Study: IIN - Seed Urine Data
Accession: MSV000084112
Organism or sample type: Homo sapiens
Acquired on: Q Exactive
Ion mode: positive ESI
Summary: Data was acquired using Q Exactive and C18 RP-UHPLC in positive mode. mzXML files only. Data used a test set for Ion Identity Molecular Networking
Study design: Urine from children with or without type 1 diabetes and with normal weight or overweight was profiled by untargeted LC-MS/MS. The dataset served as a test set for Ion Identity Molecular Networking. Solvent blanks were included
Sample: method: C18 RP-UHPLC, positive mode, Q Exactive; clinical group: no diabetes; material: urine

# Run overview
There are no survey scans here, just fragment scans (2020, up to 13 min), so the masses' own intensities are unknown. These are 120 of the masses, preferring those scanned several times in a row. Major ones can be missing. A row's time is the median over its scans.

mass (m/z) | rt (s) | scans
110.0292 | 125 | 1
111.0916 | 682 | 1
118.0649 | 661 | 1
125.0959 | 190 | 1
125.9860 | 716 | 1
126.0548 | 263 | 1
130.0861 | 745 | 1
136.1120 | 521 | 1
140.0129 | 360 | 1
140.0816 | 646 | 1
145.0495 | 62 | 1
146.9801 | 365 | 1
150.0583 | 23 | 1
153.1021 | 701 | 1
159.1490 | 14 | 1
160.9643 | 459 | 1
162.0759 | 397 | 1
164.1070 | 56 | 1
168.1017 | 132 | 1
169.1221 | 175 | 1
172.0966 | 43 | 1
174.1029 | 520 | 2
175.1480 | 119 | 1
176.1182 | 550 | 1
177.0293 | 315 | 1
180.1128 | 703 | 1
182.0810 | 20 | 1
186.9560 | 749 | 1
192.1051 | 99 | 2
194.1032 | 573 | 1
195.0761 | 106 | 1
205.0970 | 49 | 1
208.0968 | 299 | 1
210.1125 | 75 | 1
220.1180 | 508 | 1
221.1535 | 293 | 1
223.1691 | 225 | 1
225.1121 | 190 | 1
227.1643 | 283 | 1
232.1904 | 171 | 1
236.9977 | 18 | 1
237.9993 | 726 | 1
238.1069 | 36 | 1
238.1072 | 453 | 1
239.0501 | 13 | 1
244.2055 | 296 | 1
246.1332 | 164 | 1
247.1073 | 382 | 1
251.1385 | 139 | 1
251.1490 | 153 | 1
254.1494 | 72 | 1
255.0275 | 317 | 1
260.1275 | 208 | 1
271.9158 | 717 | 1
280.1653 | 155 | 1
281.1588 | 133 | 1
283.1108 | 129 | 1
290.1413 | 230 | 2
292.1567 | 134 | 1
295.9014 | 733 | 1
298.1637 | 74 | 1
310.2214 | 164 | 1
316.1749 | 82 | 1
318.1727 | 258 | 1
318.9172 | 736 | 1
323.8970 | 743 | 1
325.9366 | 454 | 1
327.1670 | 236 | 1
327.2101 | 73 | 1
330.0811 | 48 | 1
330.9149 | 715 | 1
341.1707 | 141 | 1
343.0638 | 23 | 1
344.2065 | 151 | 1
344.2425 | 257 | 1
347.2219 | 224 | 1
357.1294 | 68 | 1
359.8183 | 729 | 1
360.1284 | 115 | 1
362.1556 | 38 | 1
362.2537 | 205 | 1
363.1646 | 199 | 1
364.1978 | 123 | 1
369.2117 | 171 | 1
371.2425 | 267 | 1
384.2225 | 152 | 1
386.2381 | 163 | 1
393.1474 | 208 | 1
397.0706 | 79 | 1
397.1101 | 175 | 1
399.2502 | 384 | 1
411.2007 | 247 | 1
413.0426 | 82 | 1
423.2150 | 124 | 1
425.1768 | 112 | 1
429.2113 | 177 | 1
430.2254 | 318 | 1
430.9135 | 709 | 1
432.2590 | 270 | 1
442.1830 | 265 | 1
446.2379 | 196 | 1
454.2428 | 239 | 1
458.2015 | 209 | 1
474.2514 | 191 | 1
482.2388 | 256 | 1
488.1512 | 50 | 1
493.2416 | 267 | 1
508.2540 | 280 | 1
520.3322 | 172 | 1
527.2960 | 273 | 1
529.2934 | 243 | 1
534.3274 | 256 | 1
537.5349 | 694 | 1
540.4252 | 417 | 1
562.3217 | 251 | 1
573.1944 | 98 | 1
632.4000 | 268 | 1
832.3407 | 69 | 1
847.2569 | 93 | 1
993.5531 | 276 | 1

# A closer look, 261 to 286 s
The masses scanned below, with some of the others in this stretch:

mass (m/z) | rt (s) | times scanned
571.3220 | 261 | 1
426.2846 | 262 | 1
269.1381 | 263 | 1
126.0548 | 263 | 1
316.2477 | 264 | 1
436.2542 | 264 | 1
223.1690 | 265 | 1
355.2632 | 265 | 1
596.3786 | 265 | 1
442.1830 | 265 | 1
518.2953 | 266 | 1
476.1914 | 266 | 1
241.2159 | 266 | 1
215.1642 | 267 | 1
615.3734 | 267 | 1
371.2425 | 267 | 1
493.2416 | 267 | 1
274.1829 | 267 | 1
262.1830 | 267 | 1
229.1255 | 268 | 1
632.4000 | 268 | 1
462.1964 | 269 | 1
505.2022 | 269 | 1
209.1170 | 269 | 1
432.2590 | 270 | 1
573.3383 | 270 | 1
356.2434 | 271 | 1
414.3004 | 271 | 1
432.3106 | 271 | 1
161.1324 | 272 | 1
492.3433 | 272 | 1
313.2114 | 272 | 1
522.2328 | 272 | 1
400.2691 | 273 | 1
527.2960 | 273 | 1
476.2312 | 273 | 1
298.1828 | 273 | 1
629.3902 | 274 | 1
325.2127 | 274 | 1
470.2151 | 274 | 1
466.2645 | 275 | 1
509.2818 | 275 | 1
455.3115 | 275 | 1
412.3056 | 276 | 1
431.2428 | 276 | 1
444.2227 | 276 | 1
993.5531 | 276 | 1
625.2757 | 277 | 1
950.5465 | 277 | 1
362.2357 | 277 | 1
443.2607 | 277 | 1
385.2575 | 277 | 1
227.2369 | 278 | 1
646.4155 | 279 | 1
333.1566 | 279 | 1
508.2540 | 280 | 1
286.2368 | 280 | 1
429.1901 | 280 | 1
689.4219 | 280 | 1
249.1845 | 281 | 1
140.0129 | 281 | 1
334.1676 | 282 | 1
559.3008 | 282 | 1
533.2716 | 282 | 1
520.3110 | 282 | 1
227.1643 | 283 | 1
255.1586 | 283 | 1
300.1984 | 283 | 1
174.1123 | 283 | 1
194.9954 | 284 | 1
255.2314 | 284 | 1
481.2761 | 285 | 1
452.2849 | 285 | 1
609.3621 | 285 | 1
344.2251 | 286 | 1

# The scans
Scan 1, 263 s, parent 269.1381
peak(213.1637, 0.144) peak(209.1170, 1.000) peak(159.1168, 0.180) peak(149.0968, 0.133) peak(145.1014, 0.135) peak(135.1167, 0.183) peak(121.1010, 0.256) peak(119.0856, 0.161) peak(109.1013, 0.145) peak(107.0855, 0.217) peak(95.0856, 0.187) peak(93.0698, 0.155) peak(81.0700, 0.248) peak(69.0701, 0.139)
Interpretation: Ion formula C14H21O5+; adduct and structure open.
Annotated peaks: 209.1170 C12H17O3+ (C2H4O2 lost); 159.1168 C12H15+ (C2H6O5 lost); 149.0968 C10H13O+ (C4H8O4 lost); 145.1014 C11H13+ (C3H8O5 lost); 135.1167 C10H15+ (C4H6O5 lost); 121.1010 C9H13+ (C5H8O5 lost); 119.0856 C9H11+ (C5H10O5 lost); 109.1013 C8H13+ (C6H8O5 lost); 107.0855 C8H11+ (C6H10O5 lost); 95.0856 C7H11+ (C7H10O5 lost); 93.0698 C7H9+ (C7H12O5 lost); 81.0700 C6H9+ (C8H12O5 lost); 69.0701 C5H9+

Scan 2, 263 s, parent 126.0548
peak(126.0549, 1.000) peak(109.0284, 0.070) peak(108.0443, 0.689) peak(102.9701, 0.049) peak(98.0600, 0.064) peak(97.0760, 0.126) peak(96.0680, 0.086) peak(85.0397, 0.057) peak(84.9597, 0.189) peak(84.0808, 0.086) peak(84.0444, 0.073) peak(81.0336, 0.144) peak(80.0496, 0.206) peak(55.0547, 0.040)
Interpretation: Likely formula C6H7NO2 ([M+H]+, ion C6H8NO2+). Class: Phenols.
Chance of each structure for C6H7NO2 [M+H]+: 4-aminobenzene-1,3-diol, Nc1ccc(O)cc1O 14%; 4-Aminocatechol, Nc1ccc(O)c(O)c1 12%; 3-aminobenzene-1,2-diol, Nc1cccc(O)c1O 7%; 2-aminobenzene-1,3-diol, Nc1c(O)cccc1O 5%; aminohydroquinone, Nc1cc(O)ccc1O 4%; something else 58%
Annotated peaks: 126.0549 C6H8NO2+ (precursor); 109.0284 C6H5O2+ (NH3 lost); 108.0443 C6H6NO+ (H2O lost); 98.0600 C5H8NO+ (CO lost); 84.0444 C4H6NO+ (C2H2O lost); 81.0336 C5H5O+ (CH3NO lost); 80.0496 C5H6N+ (CH2O2 lost); 55.0547 C4H7+ (C2HNO2 lost)

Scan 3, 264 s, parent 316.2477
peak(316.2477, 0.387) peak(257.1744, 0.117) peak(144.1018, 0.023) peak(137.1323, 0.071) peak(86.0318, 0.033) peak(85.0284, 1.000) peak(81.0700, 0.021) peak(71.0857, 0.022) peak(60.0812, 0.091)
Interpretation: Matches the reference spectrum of CAR 10:0: C17H33NO4, ion [M+H]+. The spectrum gives chain length, not branching or attachment site. (acylcarnitine).
Annotated peaks: 316.2477 C17H34NO4+ (precursor); 257.1744 C14H25O4+ (C3H9N lost); 144.1018 C7H14NO2+ (C10H20O2 lost); 85.0284 C4H5O2+; 81.0700 C6H9+; 71.0857 C5H11+; 60.0812 C3H10N+

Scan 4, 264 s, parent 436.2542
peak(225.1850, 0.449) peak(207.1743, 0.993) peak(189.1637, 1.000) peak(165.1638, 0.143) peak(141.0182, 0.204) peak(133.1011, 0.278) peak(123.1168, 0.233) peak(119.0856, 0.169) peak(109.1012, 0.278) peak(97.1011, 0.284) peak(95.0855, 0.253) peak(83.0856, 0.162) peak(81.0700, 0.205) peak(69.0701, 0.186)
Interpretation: Likely formula C20H34O9 ([M+NH4]+, ion C20H38NO9+).
Annotated peaks: 225.1850 C14H25O2+; 207.1743 C14H23O+; 189.1637 C14H21+; 165.1638 C12H21+; 141.0182 C6H5O4+; 133.1011 C10H13+; 123.1168 C9H15+; 119.0856 C9H11+; 109.1012 C8H13+; 97.1011 C7H13+; 95.0855 C7H11+; 83.0856 C6H11+; 81.0700 C6H9+; 69.0701 C5H9+

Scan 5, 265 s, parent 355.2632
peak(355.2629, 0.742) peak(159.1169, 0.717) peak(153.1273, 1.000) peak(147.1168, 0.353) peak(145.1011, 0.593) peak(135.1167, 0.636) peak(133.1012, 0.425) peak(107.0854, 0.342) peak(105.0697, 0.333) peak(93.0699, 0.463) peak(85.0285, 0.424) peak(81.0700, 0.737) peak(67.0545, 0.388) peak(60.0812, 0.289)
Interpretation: Ion formula C24H35O2+; adduct and structure open. Class: Steroids and steroid derivatives.
Annotated peaks: 355.2629 C24H35O2+ (precursor); 159.1169 C12H15+ (C12H20O2 lost); 153.1273 C10H17O+; 147.1168 C11H15+; 145.1011 C11H13+; 135.1167 C10H15+; 133.1012 C10H13+; 107.0854 C8H11+; 105.0697 C8H9+; 93.0699 C7H9+; 85.0285 C4H5O2+; 81.0700 C6H9+; 67.0545 C5H7+

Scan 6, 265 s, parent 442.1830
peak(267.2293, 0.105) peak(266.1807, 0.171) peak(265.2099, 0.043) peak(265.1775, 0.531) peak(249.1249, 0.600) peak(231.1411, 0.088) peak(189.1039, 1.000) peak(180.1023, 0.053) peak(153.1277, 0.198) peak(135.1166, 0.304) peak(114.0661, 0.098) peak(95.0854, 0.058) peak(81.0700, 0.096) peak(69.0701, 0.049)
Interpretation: Small ions: 153.1277 C10H17O+, 135.1166 C10H15+, 114.0661 C4H8N3O+, 95.0854 C7H11+, 81.0700 C6H9+. No confident formula. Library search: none.

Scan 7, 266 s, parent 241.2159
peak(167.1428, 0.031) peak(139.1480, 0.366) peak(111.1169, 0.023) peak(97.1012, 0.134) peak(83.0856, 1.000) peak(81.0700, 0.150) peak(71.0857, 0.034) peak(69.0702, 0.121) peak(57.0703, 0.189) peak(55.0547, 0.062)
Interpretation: Ion formula C15H29O2+; adduct and structure open.
Annotated peaks: 139.1480 C10H19+ (C5H10O2 lost); 97.1012 C7H13+ (C8H16O2 lost); 83.0856 C6H11+ (C9H18O2 lost); 81.0700 C6H9+ (C9H20O2 lost); 69.0702 C5H9+ (C10H20O2 lost); 57.0703 C4H9+ (C11H20O2 lost); 55.0547 C4H7+ (C11H22O2 lost)

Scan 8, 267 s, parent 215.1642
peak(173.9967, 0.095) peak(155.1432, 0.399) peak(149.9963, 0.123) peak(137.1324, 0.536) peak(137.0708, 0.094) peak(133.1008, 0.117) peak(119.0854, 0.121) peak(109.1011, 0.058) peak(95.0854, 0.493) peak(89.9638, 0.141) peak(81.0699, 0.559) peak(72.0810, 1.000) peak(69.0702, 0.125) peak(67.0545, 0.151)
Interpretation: Likely formula C12H22O3 ([M+H]+, ion C12H23O3+).
Chance of each structure for C12H22O3 [M+H]+: CCCCCCC1CC(OC(C)=O)CO1 10%; something else 90%
Annotated peaks: 155.1432 C10H19O+ (C2H4O2 lost); 137.1324 C10H17+ (C2H6O3 lost); 133.1008 C10H13+; 119.0854 C9H11+; 109.1011 C8H13+ (C4H10O3 lost); 95.0854 C7H11+ (C5H12O3 lost); 81.0699 C6H9+ (C6H14O3 lost); 69.0702 C5H9+ (C7H14O3 lost); 67.0545 C5H7+ (C7H16O3 lost)

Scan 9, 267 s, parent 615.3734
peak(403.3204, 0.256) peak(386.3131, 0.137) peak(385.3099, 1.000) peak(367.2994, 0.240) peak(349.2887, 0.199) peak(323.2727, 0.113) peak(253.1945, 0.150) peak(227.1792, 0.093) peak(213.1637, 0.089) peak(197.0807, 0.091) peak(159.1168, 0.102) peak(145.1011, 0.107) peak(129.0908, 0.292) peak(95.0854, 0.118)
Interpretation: Likely formula C32H54O11 ([M+H]+, ion C32H55O11+). Class: Steroids and steroid derivatives.
Annotated peaks: 403.3204 C26H43O3+; 385.3099 C26H41O2+; 323.2727 C24H35+; 253.1945 C19H25+; 227.1792 C17H23+; 213.1637 C16H21+; 197.0807 C10H13O4+; 159.1168 C12H15+; 145.1011 C11H13+; 129.0908 C7H13O2+; 95.0854 C7H11+

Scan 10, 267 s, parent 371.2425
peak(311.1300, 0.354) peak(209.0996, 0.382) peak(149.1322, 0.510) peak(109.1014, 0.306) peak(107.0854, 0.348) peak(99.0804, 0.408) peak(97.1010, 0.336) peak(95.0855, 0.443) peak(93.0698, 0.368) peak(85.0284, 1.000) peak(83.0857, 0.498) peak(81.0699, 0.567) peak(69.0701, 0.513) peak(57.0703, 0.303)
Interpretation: Tentative composition C20H35O6+.
Annotated peaks: 149.1322 C11H17+; 109.1014 C8H13+; 107.0854 C8H11+; 99.0804 C6H11O+; 97.1010 C7H13+; 95.0855 C7H11+; 93.0698 C7H9+; 85.0284 C4H5O2+; 83.0857 C6H11+; 81.0699 C6H9+; 69.0701 C5H9+; 57.0703 C4H9+

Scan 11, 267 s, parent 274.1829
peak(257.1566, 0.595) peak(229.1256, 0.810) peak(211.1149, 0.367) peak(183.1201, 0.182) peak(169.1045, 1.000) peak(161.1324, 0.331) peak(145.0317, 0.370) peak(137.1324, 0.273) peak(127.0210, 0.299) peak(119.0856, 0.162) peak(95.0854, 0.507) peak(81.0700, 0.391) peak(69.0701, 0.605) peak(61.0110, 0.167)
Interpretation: Ion formula C14H28NO2S+; adduct and structure open.
Annotated peaks: 257.1566 C14H25O2S+ (NH3 lost); 229.1256 C12H21O2S+ (C2H7N lost); 211.1149 C12H19OS+; 183.1201 C11H19S+ (C3H9NO2 lost); 169.1045 C10H17S+ (C4H11NO2 lost); 161.1324 C12H17+; 145.0317 C6H9O2S+ (C8H19N lost); 137.1324 C10H17+ (C4H11NO2S lost); 127.0210 C6H7OS+; 119.0856 C9H11+; 95.0854 C7H11+ (C7H17NO2S lost); 81.0700 C6H9+ (C8H19NO2S lost); 69.0701 C5H9+; 61.0110 C2H5S+

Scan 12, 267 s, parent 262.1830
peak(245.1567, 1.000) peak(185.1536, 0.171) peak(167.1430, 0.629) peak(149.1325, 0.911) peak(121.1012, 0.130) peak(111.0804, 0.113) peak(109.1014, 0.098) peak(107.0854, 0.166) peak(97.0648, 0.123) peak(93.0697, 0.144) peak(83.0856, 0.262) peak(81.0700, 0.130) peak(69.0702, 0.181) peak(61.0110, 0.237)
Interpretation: C13H28NO2S+ fits the precursor's mass; [M+H]+ of C13H27NO2S. Structure not assigned.
Annotated peaks: 245.1567 C13H25O2S+ (NH3 lost); 185.1536 C11H21O2+ (C2H7NS lost); 167.1430 C11H19O+; 149.1325 C11H17+; 121.1012 C9H13+; 111.0804 C7H11O+; 109.1014 C8H13+; 107.0854 C8H11+; 97.0648 C6H9O+; 93.0697 C7H9+; 83.0856 C6H11+ (C7H17NO2S lost); 81.0700 C6H9+; 69.0702 C5H9+ (C8H19NO2S lost); 61.0110 C2H5S+

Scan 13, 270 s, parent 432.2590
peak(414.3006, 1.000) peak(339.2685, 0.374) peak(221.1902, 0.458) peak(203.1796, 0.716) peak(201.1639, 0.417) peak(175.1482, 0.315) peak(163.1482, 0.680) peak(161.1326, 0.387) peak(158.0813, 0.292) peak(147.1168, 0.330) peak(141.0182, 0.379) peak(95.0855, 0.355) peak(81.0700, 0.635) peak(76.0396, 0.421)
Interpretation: Ion formula C21H38NO8+; adduct and structure open.
Annotated peaks: 221.1902 C15H25O+; 203.1796 C15H23+; 201.1639 C15H21+; 175.1482 C13H19+; 163.1482 C12H19+; 161.1326 C12H17+; 158.0813 C7H12NO3+; 147.1168 C11H15+; 141.0182 C6H5O4+; 95.0855 C7H11+; 81.0700 C6H9+

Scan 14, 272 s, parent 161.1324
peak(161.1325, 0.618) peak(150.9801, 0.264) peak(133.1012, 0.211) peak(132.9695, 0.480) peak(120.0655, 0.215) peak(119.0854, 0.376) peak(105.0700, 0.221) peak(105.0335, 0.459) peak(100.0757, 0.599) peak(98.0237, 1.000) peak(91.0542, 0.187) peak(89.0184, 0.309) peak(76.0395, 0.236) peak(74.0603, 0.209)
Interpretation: Ion formula C12H17+; adduct and structure open. A better scan would help confirm this. Much of the strong signal is not assigned to this ion.

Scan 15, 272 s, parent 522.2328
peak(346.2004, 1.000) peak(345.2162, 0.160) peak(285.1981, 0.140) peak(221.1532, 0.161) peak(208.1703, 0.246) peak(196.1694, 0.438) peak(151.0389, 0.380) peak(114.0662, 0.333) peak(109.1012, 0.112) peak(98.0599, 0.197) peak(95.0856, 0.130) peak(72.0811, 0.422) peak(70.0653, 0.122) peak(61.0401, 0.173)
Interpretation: Tentative composition C26H36NO10+.
Annotated peaks: 346.2004 C20H28NO4+ (C6H8O6 lost); 221.1532 C14H21O2+; 208.1703 C13H22NO+; 196.1694 C12H22NO+; 151.0389 C8H7O3+; 109.1012 C8H13+; 98.0599 C5H8NO+; 95.0856 C7H11+; 72.0811 C4H10N+; 70.0653 C4H8N+

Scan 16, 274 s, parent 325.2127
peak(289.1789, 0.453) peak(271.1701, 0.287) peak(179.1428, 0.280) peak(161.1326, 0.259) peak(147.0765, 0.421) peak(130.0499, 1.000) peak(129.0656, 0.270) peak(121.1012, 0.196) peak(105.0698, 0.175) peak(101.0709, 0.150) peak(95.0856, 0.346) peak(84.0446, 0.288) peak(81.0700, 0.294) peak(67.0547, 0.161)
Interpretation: Likely formula C17H28N2O4 ([M+H]+, ion C17H29N2O4+). Class: Carboxylic acids and derivatives.
Annotated peaks: 179.1428 C12H19O+ (C5H10N2O3 lost); 161.1326 C12H17+ (C5H12N2O4 lost); 147.0765 C5H11N2O3+ (C12H18O lost); 130.0499 C5H8NO3+ (C12H21NO lost); 129.0656 C5H9N2O2+ (C12H20O2 lost); 121.1012 C9H13+; 105.0698 C8H9+; 101.0709 C4H9N2O+; 95.0856 C7H11+; 84.0446 C4H6NO+; 81.0700 C6H9+; 67.0547 C5H7+

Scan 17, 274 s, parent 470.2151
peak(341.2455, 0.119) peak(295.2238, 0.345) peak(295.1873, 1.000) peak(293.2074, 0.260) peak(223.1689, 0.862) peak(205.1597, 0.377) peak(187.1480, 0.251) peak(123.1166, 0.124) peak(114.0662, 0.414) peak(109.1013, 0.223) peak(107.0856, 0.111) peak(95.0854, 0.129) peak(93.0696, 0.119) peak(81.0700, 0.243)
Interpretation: Small ions: 123.1166 C9H15+, 114.0662 C4H8N3O+, 109.1013 C8H13+, 107.0856 C8H11+, 95.0854 C7H11+, 93.0696 C7H9+, 81.0700 C6H9+. No confident formula. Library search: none.

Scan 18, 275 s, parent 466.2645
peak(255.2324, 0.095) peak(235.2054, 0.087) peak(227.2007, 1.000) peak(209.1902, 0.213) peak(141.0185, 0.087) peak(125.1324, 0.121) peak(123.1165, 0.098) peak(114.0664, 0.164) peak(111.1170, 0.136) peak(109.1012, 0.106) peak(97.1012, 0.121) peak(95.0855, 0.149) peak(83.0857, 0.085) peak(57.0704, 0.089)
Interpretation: Tentative composition C21H40NO10+.
Annotated peaks: 255.2324 C16H31O2+; 235.2054 C16H27O+; 227.2007 C14H27O2+; 209.1902 C14H25O+; 141.0185 C6H5O4+; 125.1324 C9H17+; 123.1165 C9H15+; 111.1170 C8H15+; 109.1012 C8H13+; 97.1012 C7H13+; 95.0855 C7H11+; 83.0857 C6H11+; 57.0704 C4H9+

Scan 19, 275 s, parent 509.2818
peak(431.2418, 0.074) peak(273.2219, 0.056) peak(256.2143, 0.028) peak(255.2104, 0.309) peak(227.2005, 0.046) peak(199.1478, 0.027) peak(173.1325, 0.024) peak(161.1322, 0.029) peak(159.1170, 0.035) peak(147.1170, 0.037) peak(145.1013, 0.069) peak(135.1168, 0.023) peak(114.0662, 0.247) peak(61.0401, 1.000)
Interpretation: Likely formula C26H40N2O8 ([M+H]+, ion C26H41N2O8+).
Annotated peaks: 431.2418 C25H35O6+ (CH6N2O2 lost); 273.2219 C19H29O+; 255.2104 C19H27+; 227.2005 C14H27O2+; 145.1013 C11H13+

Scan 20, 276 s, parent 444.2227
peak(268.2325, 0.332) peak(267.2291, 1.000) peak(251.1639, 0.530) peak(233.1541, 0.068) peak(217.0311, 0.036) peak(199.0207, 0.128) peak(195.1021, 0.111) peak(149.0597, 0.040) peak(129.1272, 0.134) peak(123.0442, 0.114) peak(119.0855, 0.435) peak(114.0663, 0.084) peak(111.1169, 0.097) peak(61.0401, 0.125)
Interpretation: Ion formula C21H34NO9+; adduct and structure open. A better scan would help confirm this. Much of the strong signal is not assigned to this ion.

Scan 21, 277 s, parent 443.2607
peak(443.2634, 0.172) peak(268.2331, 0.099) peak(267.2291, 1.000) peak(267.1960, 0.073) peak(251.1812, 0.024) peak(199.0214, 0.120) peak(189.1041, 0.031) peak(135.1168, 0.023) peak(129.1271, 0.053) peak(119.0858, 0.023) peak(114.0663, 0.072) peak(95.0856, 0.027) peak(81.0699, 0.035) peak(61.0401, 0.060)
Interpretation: Neutral losses: C6H8O6 to 267.2291. Small ions: 129.1271 C8H17O+, 114.0663 C4H8N3O+. Formula candidates: C19H35N6O6+, score 0.16. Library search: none.

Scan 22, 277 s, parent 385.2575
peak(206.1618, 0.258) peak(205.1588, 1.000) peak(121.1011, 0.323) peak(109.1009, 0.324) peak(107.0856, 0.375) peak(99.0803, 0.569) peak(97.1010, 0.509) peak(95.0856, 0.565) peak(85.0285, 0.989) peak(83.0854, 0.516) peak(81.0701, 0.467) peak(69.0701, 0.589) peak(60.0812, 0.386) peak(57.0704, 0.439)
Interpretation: Tentative composition C21H37O6+. A better scan would help confirm this.
Annotated peaks: 205.1588 C14H21O+ (C7H16O5 lost); 121.1011 C9H13+; 109.1009 C8H13+; 107.0856 C8H11+; 99.0803 C6H11O+; 97.1010 C7H13+; 95.0856 C7H11+; 85.0285 C4H5O2+; 83.0854 C6H11+; 81.0701 C6H9+; 69.0701 C5H9+; 57.0704 C4H9+

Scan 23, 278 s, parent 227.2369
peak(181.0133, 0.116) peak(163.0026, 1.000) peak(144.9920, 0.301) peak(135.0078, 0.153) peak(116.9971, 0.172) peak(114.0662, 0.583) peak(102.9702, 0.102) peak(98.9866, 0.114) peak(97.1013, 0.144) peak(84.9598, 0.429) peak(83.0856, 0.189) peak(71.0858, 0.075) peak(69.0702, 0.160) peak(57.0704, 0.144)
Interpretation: Tentative composition C15H31O+. The call may need more than this one scan. Much of the strong signal is not assigned to this ion.

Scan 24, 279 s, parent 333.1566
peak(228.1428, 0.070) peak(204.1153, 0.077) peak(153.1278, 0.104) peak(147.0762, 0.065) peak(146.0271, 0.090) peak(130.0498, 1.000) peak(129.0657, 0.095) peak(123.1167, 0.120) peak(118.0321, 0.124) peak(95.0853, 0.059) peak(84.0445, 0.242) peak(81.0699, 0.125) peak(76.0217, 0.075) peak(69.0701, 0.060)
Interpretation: Small ions: 153.1278 C10H17O+, 147.0762 C5H11N2O3+, 130.0498 C5H8NO3+, 129.0657 C5H9N2O2+, 123.1167 C9H15+, 95.0853 C7H11+, 84.0445 C4H6NO+, 81.0699 C6H9+, 69.0701 C5H9+. Formula candidates: C14H26N2O5P+, score 0.18. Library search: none.

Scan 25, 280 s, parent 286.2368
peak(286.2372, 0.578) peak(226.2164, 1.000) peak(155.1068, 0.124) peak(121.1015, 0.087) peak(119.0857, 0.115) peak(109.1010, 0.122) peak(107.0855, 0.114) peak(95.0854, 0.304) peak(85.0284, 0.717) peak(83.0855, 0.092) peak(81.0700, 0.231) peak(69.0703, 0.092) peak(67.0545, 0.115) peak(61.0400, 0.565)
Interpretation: Tentative composition C16H32NO3+. A better scan would help confirm this.
Annotated peaks: 286.2372 C16H32NO3+ (precursor); 226.2164 C14H28NO+ (C2H4O2 lost); 155.1068 C9H15O2+ (C7H17NO lost); 121.1015 C9H13+; 119.0857 C9H11+; 109.1010 C8H13+ (C8H19NO3 lost); 107.0855 C8H11+; 95.0854 C7H11+ (C9H21NO3 lost); 85.0284 C4H5O2+; 83.0855 C6H11+; 81.0700 C6H9+; 69.0703 C5H9+; 67.0545 C5H7+

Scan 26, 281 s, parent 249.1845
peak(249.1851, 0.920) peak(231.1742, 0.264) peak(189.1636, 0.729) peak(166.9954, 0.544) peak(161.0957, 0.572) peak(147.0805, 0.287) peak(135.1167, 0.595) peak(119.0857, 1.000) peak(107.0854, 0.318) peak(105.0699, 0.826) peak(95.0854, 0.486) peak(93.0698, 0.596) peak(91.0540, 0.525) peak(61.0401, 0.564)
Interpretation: Tentative composition C16H25O2+. Possibly formed in the source.
Annotated peaks: 249.1851 C16H25O2+ (precursor); 231.1742 C16H23O+ (H2O lost); 189.1636 C14H21+ (C2H4O2 lost); 161.0957 C11H13O+ (C5H12O lost); 147.0805 C10H11O+ (C6H14O lost); 135.1167 C10H15+ (C6H10O2 lost); 119.0857 C9H11+ (C7H14O2 lost); 107.0854 C8H11+ (C8H14O2 lost); 105.0699 C8H9+ (C8H16O2 lost); 95.0854 C7H11+ (C9H14O2 lost); 93.0698 C7H9+ (C9H16O2 lost); 91.0540 C7H7+ (C9H18O2 lost)

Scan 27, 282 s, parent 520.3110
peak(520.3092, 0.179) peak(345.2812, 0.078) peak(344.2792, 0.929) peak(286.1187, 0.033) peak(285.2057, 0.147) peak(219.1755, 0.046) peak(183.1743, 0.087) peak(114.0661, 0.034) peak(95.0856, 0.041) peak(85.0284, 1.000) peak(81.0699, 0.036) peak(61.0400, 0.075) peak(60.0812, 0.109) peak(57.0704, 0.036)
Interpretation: Tentative composition C25H46NO10+.
Annotated peaks: 520.3092 C25H46NO10+ (precursor); 344.2792 C19H38NO4+ (C6H8O6 lost); 285.2057 C16H29O4+; 183.1743 C12H23O+; 95.0856 C7H11+; 85.0284 C4H5O2+; 60.0812 C3H10N+

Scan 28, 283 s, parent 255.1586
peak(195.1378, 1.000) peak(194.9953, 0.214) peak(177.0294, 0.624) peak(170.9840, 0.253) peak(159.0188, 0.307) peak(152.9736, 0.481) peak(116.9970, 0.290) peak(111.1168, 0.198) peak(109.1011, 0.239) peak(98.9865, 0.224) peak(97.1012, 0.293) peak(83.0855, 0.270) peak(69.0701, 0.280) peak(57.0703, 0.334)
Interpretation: Likely formula C14H22O4 ([M+H]+, ion C14H23O4+).
Annotated peaks: 195.1378 C12H19O2+ (C2H4O2 lost); 111.1168 C8H15+ (C6H8O4 lost); 109.1011 C8H13+ (C6H10O4 lost); 97.1012 C7H13+ (C7H10O4 lost); 83.0855 C6H11+ (C8H12O4 lost); 69.0701 C5H9+ (C9H14O4 lost); 57.0703 C4H9+ (C10H14O4 lost)

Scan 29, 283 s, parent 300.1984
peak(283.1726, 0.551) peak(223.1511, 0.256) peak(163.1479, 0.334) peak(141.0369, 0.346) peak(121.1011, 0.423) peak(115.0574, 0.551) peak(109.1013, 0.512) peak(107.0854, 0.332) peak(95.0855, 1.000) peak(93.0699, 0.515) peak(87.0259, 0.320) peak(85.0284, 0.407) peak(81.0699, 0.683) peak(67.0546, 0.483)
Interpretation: Tentative composition C16H30NO2S+.
Annotated peaks: 283.1726 C16H27O2S+ (NH3 lost); 223.1511 C14H23S+ (C2H7NO2 lost); 163.1479 C12H19+ (C4H11NO2S lost); 141.0369 C7H9OS+ (C9H21NO lost); 121.1011 C9H13+ (C7H17NO2S lost); 115.0574 C6H11S+ (C10H19NO2 lost); 109.1013 C8H13+ (C8H17NO2S lost); 107.0854 C8H11+ (C8H19NO2S lost); 95.0855 C7H11+; 93.0699 C7H9+; 87.0259 C4H7S+; 85.0284 C4H5O2+; 81.0699 C6H9+; 67.0546 C5H7+

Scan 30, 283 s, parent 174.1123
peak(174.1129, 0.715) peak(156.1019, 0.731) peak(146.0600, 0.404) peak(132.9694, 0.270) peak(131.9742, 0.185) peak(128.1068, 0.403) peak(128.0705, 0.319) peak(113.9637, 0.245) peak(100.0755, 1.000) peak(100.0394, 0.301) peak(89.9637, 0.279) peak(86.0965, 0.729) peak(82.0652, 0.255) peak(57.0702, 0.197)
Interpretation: Likely formula C8H15NO3 ([M+H]+, ion C8H16NO3+).
Chance of each structure for C8H15NO3 [M+H]+: N-acetyl-l-leucine, CC(=O)NC(CC(C)C)C(=O)O 15%; N-Acetyl-allo-isoleucine, CCC(C)C(NC(C)=O)C(=O)O 4%; N-acetyl-d-norleucine, CCCCC(NC(C)=O)C(=O)O 4%; something else 77%
Annotated peaks: 174.1129 C8H16NO3+ (precursor); 156.1019 C8H14NO2+ (H2O lost); 128.1068 C7H14NO+ (CH2O2 lost); 128.0705 C6H10NO2+ (C2H6O lost); 100.0755 C5H10NO+ (C3H6O2 lost); 100.0394 C4H6NO2+ (C4H10O lost); 86.0965 C5H12N+ (C3H4O3 lost); 82.0652 C5H8N+ (C3H8O3 lost); 57.0702 C4H9+ (C4H7NO3 lost)

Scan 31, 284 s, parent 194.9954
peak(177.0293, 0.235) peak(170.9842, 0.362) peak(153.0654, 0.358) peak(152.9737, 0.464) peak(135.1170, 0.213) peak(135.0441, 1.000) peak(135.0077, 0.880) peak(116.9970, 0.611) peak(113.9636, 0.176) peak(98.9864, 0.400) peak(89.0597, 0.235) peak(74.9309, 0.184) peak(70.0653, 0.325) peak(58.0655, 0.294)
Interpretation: Likely calcium adduct ion: CaC2H8N4O2Cl+.

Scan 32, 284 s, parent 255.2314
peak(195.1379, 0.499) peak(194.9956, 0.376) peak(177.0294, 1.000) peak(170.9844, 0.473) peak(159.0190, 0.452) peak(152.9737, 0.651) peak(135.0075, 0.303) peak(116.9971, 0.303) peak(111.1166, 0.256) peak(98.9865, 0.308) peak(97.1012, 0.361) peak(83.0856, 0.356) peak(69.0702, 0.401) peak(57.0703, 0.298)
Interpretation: Ion formula C16H31O2+; adduct and structure open. Much of the strong signal is not assigned to this ion.

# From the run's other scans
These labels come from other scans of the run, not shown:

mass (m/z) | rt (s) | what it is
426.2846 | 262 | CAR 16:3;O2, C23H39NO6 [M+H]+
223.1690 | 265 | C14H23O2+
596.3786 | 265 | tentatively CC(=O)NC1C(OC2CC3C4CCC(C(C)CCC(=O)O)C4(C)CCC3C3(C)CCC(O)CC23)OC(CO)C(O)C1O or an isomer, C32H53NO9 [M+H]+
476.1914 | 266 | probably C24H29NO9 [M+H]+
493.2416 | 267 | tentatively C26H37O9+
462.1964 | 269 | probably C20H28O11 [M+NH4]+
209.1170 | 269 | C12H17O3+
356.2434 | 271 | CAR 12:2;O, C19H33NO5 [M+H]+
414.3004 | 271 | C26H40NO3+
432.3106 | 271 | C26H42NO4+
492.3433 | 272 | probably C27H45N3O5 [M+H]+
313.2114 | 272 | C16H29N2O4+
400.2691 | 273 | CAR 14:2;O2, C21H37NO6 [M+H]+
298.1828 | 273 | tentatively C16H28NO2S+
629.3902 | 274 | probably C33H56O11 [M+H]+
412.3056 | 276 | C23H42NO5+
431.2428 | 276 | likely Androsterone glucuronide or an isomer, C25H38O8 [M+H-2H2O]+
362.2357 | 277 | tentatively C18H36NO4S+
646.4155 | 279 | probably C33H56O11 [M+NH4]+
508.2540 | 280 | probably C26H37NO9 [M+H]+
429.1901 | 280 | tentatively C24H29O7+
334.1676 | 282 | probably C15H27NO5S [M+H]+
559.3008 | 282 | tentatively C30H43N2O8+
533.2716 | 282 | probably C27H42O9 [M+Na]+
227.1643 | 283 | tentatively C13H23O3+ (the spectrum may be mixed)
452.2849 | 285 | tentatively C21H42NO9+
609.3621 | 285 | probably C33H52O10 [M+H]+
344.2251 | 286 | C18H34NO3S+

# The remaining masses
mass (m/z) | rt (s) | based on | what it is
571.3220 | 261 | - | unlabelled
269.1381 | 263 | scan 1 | C14H21O5+
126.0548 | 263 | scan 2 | probably C6H7NO2 [M+H]+
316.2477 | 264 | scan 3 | putatively CAR 10:0, C17H33NO4 [M+H]+
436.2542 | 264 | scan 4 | probably C20H34O9 [M+NH4]+
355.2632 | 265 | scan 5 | C24H35O2+
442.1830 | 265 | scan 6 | unlabelled
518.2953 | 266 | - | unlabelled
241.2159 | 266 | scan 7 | C15H29O2+
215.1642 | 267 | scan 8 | probably C12H22O3 [M+H]+
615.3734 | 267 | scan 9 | probably C32H54O11 [M+H]+
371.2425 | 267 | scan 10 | tentatively C20H35O6+
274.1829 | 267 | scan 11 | C14H28NO2S+
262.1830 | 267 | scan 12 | probably C13H27NO2S [M+H]+
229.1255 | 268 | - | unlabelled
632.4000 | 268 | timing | probably [M+NH4]+ of the molecule that gives 615.3734 (C32H54O11)
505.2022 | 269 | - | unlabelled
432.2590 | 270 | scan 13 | C21H38NO8+
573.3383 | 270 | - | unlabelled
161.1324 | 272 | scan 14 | probably C12H17+ (the spectrum may be mixed)
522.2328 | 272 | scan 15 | tentatively C26H36NO10+
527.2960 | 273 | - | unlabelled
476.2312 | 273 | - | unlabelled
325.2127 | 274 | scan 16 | probably C17H28N2O4 [M+H]+
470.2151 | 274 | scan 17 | unlabelled
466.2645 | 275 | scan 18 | tentatively C21H40NO10+
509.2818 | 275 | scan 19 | probably C26H40N2O8 [M+H]+
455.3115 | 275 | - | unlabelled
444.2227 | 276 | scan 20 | probably C21H34NO9+ (the spectrum may be mixed)
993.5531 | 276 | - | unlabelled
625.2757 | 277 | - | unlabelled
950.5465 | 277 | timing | probably [2M+NH4]+ of the molecule that gives 431.2428 (likely Androsterone glucuronide or an isomer)
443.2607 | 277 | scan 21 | unlabelled
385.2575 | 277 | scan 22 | tentatively C21H37O6+
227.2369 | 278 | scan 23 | tentatively C15H31O+ (the spectrum may be mixed)
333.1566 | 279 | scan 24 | unlabelled
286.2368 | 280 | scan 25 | tentatively C16H32NO3+
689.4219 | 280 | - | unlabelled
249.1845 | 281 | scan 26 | tentatively C16H25O2+
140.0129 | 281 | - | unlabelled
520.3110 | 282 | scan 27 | tentatively C25H46NO10+
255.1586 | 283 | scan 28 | probably C14H22O4 [M+H]+
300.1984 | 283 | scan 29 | tentatively C16H30NO2S+
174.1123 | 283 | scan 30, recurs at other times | probably C8H15NO3 [M+H]+ (perhaps background, or a peak's tail)
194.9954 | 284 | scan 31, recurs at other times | probably a calcium adduct ion (perhaps background, or a peak's tail)
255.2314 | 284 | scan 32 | probably C16H31O2+ (the spectrum may be mixed)
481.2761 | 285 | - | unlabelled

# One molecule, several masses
- At 267 s, 2 masses probably come from one molecule, C32H54O11: 615.3734 [M+H]+ and 632.4000 [M+NH4]+.
- At 276 s, 2 masses probably come from one molecule, likely Androsterone glucuronide or an isomer (C25H38O8): 431.2428 [M+H-2H2O]+ and 950.5465 [2M+NH4]+.